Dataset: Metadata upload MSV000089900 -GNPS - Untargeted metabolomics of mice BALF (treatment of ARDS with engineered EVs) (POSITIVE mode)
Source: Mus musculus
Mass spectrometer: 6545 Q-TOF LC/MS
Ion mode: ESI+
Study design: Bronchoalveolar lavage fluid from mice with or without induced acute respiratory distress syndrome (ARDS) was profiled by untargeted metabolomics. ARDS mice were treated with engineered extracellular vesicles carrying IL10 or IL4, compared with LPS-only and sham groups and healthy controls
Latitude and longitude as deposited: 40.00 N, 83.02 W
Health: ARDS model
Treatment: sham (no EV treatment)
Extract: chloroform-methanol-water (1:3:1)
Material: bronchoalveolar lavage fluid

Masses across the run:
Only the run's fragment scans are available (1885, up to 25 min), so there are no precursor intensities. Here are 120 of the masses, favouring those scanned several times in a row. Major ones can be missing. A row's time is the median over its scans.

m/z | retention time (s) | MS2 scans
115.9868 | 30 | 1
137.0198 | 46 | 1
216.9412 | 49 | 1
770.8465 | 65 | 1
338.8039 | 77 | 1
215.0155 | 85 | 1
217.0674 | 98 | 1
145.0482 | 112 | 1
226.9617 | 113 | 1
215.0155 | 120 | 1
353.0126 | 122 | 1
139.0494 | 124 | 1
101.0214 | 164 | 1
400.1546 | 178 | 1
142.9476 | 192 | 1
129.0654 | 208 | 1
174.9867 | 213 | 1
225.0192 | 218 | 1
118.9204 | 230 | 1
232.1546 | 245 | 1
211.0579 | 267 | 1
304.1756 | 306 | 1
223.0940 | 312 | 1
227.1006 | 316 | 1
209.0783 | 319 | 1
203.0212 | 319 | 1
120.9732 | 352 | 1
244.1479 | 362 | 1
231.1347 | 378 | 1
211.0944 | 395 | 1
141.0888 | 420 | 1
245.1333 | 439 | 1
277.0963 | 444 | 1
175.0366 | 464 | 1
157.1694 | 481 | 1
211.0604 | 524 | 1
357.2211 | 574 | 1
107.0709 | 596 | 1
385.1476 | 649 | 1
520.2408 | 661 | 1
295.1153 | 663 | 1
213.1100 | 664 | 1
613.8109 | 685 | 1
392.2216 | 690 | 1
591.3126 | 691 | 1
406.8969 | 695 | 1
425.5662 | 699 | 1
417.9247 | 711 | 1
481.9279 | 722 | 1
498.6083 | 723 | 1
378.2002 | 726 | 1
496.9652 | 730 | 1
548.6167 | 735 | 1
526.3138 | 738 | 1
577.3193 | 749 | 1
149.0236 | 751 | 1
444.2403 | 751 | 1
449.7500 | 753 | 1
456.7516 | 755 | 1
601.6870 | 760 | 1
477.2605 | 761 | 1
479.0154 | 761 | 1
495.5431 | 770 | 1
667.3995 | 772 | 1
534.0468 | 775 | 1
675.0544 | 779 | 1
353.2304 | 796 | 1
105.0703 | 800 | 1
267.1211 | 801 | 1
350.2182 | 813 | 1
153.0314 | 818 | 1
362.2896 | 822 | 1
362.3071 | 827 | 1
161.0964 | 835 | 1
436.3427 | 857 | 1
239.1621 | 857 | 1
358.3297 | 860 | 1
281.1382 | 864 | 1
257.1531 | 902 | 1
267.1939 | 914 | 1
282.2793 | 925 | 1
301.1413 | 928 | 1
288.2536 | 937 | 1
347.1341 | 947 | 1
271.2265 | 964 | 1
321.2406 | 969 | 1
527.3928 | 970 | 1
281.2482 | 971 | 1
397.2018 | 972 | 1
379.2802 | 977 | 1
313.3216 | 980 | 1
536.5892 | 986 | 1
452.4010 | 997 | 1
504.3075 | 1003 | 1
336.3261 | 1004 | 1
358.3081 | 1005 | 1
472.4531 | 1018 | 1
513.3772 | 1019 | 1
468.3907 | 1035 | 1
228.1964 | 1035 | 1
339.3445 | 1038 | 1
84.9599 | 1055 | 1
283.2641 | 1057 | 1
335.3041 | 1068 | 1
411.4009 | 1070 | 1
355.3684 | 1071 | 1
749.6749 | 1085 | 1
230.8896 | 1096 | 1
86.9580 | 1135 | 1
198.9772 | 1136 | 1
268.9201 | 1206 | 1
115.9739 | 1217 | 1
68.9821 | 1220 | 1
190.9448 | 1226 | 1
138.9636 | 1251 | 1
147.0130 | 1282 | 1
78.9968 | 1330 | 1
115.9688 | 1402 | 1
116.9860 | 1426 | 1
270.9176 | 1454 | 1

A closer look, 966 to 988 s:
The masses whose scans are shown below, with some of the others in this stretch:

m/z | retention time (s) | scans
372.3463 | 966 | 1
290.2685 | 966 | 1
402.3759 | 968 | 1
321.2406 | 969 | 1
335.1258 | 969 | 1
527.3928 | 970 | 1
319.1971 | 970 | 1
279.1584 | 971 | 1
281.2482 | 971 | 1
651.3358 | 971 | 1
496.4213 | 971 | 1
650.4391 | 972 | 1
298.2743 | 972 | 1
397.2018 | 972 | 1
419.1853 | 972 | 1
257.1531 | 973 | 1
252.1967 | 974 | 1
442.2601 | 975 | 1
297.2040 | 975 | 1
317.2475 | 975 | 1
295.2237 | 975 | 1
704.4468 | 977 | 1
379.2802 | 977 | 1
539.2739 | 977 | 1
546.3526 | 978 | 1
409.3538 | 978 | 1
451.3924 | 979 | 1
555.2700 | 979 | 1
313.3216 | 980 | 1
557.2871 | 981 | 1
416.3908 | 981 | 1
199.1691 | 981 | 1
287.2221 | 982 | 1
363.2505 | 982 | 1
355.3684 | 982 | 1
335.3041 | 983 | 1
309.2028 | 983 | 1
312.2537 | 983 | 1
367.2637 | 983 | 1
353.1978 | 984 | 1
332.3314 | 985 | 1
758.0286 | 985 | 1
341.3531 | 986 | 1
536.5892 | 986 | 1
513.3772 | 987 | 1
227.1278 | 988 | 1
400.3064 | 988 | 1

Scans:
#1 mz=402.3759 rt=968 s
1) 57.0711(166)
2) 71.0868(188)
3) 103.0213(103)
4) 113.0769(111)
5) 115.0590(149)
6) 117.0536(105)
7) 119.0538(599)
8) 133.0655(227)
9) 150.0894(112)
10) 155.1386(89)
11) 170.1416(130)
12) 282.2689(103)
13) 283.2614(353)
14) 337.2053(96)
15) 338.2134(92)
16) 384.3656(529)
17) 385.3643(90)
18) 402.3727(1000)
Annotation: Neutral losses: H2O to 384.3656.

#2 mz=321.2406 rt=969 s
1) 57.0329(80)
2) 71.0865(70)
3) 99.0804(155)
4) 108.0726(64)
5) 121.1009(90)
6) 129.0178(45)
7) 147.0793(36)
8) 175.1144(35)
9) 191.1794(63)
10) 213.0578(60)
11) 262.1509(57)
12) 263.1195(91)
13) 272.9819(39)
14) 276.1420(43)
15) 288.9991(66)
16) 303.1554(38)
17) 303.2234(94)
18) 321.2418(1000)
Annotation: No confident match or formula.

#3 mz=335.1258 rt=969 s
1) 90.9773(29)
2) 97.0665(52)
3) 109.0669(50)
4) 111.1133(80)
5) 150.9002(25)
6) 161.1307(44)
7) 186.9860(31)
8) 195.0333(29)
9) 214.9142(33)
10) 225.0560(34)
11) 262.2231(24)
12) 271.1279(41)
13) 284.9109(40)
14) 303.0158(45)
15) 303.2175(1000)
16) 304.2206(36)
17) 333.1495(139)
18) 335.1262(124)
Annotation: Ion formula C19H20NaO4+; adduct and structure open. Another ion of the same compound would help confirm this. Some main peaks are unassigned, so the spectrum may be mixed.

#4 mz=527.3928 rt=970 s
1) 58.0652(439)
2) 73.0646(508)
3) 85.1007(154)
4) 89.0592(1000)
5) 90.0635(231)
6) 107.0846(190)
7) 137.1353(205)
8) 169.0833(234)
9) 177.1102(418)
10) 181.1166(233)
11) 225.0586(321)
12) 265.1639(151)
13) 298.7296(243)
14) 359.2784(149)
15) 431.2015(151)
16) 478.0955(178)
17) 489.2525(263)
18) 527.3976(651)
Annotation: No confident match or formula.

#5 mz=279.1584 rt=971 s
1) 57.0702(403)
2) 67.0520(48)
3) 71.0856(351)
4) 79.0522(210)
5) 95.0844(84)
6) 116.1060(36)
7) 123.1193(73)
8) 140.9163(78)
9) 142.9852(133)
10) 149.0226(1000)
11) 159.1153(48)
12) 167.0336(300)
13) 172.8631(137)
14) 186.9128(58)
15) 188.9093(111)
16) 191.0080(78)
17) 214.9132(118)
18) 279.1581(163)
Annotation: Tentatively MEHP, CCCCC(CC)COC(=O)c1ccccc1C(=O)O or a related isomer (C16H22O4, [M+H]+). Confidence 0.61. Likely class: Benzene and substituted derivatives.
Candidates for C16H22O4 [M+H]+, with the chance of each: MEHP, CCCCC(CC)COC(=O)c1ccccc1C(=O)O, p=31%; Octyl hydrogen phthalate, CCCCCCCCOC(=O)c1ccccc1C(=O)O, p=4%; other, p=65%

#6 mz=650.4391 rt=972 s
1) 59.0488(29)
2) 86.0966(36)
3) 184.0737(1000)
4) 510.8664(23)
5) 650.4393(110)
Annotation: A weak lead: PC 25:1;O, C33H64NO9P, [M+H]+. Confidence 0.54.

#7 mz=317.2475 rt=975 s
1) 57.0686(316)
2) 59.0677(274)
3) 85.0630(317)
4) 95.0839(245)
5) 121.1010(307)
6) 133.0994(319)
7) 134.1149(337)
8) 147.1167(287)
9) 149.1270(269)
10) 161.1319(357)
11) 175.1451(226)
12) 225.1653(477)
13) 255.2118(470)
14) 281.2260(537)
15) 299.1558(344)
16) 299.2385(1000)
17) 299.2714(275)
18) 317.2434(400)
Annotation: Ion formula C21H33O2+; adduct and structure open. Confidence 1.00.
Candidates for C21H32O2 [M+H]+, with the chance of each: 5beta-pregnan-3,20-dione, CC(=O)C1CCC2C3CCC4CC(=O)CCC4(C)C3CCC12C, p=7%; 3beta-hydroxypregn-4-ene-20-one, CC(=O)C1CCC2C3CCC4=CC(O)CCC4(C)C3CCC12C, p=4%; pregnenolone, CC(=O)C1CCC2C3CC=C4CC(O)CCC4(C)C3CCC12C, p=3%; other, p=86%

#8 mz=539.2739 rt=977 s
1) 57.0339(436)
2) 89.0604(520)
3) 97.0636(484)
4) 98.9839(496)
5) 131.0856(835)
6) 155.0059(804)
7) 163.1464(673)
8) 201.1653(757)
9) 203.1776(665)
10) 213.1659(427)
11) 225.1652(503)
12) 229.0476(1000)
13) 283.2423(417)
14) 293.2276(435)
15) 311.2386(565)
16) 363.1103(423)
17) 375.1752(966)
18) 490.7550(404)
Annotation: Best ion formula, uncertain: C28H44O8P+. Another ion of the same compound would help confirm this. Confidence 0.68.

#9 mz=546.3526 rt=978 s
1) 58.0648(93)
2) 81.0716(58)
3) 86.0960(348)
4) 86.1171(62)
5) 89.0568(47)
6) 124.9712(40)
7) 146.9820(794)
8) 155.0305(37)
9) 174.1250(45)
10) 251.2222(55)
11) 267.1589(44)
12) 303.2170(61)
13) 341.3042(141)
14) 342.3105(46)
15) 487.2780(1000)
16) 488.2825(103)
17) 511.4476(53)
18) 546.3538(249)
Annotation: C26H54NNaO7P+; most likely C26H54NO7P as [M+Na]+. No structure assigned. Confidence 0.93. Likely class: Glycerophospholipids.

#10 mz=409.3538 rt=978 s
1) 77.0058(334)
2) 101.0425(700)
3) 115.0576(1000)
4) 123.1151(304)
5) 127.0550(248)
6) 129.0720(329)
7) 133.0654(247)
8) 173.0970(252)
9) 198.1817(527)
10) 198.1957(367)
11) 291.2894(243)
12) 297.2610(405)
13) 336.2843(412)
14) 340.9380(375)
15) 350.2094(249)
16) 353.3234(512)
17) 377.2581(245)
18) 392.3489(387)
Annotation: No confident match or formula.

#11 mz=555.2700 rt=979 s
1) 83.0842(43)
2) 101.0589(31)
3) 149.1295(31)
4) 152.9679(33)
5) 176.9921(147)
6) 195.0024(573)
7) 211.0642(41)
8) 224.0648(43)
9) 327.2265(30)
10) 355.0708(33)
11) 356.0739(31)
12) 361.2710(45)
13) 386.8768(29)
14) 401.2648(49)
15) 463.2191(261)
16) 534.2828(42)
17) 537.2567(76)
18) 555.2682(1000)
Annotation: Candidate ion formulas, none certain: C30H39N2O8+, score 0.60. If right, neutral C30H38N2O8, [M+H]+. Neutral losses: H2O to 537.2567.

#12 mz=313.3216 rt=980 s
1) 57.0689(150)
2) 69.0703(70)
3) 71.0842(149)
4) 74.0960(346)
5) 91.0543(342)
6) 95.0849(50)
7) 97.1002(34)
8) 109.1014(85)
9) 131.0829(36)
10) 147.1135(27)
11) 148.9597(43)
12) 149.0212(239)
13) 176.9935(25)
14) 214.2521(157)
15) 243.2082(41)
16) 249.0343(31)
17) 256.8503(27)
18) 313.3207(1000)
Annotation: C19H41N2O+; most likely C19H40N2O as [M+H]+. No structure assigned. Confidence 0.94.

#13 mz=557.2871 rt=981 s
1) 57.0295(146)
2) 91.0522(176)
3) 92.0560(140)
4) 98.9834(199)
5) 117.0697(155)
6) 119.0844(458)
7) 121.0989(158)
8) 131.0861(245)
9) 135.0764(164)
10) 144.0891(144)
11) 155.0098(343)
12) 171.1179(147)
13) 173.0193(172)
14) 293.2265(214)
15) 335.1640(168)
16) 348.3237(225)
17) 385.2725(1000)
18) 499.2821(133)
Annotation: A weak lead: LPG 22:6, C28H45O9P, [M+H]+. Confidence 0.52.

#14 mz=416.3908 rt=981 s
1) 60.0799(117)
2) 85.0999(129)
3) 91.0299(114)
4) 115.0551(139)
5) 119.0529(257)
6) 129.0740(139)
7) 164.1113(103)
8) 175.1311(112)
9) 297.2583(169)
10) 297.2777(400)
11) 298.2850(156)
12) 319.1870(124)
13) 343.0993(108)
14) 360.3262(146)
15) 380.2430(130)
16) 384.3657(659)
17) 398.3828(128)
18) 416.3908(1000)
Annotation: Neutral losses: H2O to 398.3828, CH4O to 384.3657, C4H8 to 360.3262.

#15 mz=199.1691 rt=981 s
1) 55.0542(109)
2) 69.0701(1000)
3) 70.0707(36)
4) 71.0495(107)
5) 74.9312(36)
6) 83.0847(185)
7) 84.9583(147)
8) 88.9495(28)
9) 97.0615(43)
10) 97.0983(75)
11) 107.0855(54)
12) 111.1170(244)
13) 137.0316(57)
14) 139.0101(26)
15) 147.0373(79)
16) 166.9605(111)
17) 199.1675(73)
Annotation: Ion formula C12H23O2+; adduct and structure open. Confidence 1.00.
Candidates for C12H24O3 [M+H-H2O]+, with the chance of each: CC(C)C(=O)OCC(C)(C)C(O)C(C)C, p=15%; other, p=85%

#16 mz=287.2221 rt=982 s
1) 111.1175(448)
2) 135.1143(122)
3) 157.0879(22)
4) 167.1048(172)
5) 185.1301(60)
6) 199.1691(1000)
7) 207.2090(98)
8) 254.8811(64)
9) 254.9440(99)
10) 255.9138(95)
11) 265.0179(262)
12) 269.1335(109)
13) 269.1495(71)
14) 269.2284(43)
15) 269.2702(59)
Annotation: C16H31O4+; most likely C16H30O4 as [M+H]+. No structure assigned. Confidence 0.76.
Candidates for C16H30O4 [M+H]+, with the chance of each: 2,2,4-Trimethyl-1,3-pentadienol diisobutyrate, CC(C)C(=O)OCC(C)(C)C(OC(=O)C(C)C)C(C)C, p=39%; 2,4,4-trimethylpentane-1,3-diyl bis(2-methylpropanoate), CC(C)C(=O)OCC(C)C(OC(=O)C(C)C)C(C)(C)C, p=3%; other, p=58%

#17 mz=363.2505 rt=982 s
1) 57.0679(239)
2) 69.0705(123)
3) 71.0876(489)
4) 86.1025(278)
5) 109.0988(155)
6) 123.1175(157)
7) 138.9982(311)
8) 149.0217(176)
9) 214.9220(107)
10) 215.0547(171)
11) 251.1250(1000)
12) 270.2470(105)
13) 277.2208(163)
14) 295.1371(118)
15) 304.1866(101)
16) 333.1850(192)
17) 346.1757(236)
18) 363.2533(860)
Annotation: Best ion formula, uncertain: C22H35O4+. A better scan would help confirm this.

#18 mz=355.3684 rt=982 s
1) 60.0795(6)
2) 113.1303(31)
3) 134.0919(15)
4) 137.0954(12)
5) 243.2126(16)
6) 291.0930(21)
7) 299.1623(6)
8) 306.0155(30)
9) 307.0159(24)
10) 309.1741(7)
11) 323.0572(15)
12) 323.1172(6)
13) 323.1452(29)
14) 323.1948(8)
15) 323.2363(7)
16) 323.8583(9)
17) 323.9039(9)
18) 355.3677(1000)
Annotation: No annotation.

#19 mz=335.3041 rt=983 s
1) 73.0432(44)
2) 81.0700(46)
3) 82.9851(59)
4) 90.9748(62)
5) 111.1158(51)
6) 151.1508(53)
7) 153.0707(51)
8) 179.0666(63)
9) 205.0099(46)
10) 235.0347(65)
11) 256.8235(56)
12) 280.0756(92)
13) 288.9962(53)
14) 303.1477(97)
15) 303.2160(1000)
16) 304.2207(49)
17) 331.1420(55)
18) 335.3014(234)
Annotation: Appears at about the same time as scan 12, and together they fit one molecule, C19H40N2O, as [M+H]+ there and [M+Na]+ here. The ion is then C19H40N2NaO+.

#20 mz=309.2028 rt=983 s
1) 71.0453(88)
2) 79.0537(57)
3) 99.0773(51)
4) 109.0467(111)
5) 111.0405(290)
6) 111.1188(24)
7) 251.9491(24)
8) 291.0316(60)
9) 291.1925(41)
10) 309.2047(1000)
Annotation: Elutes with scan 16, and the two masses fit one molecule, C16H30O4, as [M+H]+ there and [M+Na]+ here. [M+Na]+ of C16H30O4; best candidate, uncertain: 2,2,4-Trimethyl-1,3-pentadienol diisobutyrate, CC(C)C(=O)OCC(C)(C)C(OC(=O)C(C)C)C(C)C. Confidence 0.61.
Candidates for C16H30O4 [M+Na]+, with the chance of each: 2,2,4-Trimethyl-1,3-pentadienol diisobutyrate, CC(C)C(=O)OCC(C)(C)C(OC(=O)C(C)C)C(C)C, p=61%; other, p=39%

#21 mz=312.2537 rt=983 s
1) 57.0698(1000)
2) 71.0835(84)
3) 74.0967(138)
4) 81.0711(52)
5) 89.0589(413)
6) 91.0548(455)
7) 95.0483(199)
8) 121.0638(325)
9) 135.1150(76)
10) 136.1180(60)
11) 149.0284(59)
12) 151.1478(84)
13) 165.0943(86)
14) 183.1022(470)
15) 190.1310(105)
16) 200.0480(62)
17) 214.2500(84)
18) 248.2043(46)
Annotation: C18H34NO3+; most likely C18H30O3 as [M+NH4]+. No structure assigned. Confidence 0.94.
Candidates for C18H30O3 [M+NH4]+, with the chance of each: NP-40, CC(C)(C)CC(C)(C)c1ccc(OCCOCCO)cc1, p=52%; 2-[2-[2-(2,4,4-trimethylpentan-2-yl)phenoxy]ethoxy]ethanol, CC(C)(C)CC(C)(C)c1ccccc1OCCOCCO, p=4%; other, p=44%

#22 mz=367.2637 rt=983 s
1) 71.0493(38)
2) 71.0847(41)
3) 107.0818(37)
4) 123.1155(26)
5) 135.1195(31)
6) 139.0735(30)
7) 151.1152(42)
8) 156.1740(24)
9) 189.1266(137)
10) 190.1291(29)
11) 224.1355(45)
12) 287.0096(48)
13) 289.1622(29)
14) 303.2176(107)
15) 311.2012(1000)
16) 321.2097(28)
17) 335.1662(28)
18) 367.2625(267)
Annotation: Best ion formula, uncertain: C25H35O2+. A better scan would help confirm this. Confidence 0.80.

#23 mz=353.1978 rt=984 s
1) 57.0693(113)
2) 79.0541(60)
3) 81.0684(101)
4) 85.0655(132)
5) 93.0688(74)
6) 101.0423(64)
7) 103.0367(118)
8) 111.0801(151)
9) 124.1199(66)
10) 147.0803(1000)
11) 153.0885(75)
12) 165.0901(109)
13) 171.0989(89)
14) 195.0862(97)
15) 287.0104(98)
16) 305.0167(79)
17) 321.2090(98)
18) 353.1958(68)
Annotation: C19H29O6+; most likely C19H28O6 as [M+H]+. No structure assigned. Confidence 0.84.

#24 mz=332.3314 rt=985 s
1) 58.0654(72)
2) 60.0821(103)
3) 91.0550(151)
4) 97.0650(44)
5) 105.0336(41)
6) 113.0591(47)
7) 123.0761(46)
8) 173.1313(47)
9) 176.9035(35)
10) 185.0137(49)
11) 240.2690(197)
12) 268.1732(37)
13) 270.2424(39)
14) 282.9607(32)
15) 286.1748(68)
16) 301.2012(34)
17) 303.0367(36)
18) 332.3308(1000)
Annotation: Tentatively Benzyl-dimethyl-tetradecylammonium, CCCCCCCCCCCCCC[N+](C)(C)Cc1ccccc1 or a related isomer (C23H42N, [M]+).

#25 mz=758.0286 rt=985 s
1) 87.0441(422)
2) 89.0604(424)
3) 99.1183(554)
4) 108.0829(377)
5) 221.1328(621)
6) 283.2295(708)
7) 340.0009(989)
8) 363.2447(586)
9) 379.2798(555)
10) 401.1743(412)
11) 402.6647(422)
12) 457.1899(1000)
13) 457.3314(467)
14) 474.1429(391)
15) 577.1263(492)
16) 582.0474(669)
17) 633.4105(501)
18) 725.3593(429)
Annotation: Unknown.

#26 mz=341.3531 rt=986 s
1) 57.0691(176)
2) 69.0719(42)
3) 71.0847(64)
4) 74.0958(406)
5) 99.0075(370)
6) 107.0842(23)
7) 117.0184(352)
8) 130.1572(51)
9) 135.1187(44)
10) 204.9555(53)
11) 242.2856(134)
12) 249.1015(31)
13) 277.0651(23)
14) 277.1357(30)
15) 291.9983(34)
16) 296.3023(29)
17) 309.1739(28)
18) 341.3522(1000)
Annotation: No confident match or formula.

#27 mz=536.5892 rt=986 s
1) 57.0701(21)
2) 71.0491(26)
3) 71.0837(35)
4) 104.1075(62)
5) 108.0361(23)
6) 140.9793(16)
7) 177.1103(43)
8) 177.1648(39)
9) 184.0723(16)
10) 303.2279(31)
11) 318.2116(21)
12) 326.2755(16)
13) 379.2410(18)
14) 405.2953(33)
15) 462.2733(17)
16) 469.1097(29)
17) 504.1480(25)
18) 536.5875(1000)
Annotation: Unknown.

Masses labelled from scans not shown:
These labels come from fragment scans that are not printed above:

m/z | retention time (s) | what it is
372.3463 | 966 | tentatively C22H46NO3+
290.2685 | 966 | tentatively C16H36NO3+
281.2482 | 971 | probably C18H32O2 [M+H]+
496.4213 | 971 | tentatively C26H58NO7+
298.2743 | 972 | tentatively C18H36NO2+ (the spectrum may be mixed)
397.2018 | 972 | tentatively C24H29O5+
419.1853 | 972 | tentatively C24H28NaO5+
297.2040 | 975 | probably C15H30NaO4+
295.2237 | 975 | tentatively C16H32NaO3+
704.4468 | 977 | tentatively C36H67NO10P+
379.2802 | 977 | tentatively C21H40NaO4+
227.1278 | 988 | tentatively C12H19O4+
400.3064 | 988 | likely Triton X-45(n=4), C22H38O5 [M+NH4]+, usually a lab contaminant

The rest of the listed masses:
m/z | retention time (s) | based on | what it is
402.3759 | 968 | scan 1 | not assigned
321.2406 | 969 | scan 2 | not assigned
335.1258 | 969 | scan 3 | probably C19H20NaO4+ (the spectrum may be mixed)
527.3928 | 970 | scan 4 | not assigned
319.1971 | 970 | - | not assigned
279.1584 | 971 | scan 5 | tentatively MEHP or an isomer, C16H22O4 [M+H]+, usually a lab contaminant
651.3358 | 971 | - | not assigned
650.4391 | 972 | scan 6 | tentatively PC 25:1;O, C33H64NO9P [M+H]+
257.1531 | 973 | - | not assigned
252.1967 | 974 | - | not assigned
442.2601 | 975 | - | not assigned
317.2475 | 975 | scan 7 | C21H33O2+
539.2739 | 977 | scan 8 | tentatively C28H44O8P+
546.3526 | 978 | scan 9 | probably C26H54NO7P [M+Na]+
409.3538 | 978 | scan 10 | not assigned
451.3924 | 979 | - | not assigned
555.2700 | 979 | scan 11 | not assigned
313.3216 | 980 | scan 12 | probably C19H40N2O [M+H]+
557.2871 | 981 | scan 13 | tentatively LPG 22:6, C28H45O9P [M+H]+
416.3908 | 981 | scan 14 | not assigned
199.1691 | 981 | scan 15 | C12H23O2+
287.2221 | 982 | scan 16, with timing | probably [M+H]+ of the molecule that gives 309.2028 (C16H30O4), usually a lab contaminant
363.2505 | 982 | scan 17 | tentatively C22H35O4+
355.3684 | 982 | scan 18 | not assigned
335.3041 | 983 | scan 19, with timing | probably [M+Na]+ of the molecule that gives 313.3216 (C19H40N2O)
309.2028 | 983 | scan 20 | tentatively 2,2,4-Trimethyl-1,3-pentadienol diisobutyrate, C16H30O4 [M+Na]+, usually a lab contaminant
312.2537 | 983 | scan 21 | probably C18H30O3 [M+NH4]+
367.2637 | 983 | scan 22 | tentatively C25H35O2+
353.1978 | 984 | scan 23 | probably C19H28O6 [M+H]+
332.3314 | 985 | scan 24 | tentatively Benzyl-dimethyl-tetradecylammonium or an isomer, C23H42N [M]+, usually a lab contaminant
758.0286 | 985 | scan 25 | not assigned
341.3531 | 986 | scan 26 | not assigned
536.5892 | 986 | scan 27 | not assigned
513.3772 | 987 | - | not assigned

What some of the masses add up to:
- At 980 s, 2 masses probably come from one molecule, C19H40N2O: 313.3216 [M+H]+ and 335.3041 [M+Na]+.
- At 983 s, 2 masses probably come from one molecule, tentatively 2,2,4-Trimethyl-1,3-pentadienol diisobutyrate (C16H30O4), usually a lab contaminant: 309.2028 [M+Na]+ and 287.2221 [M+H]+.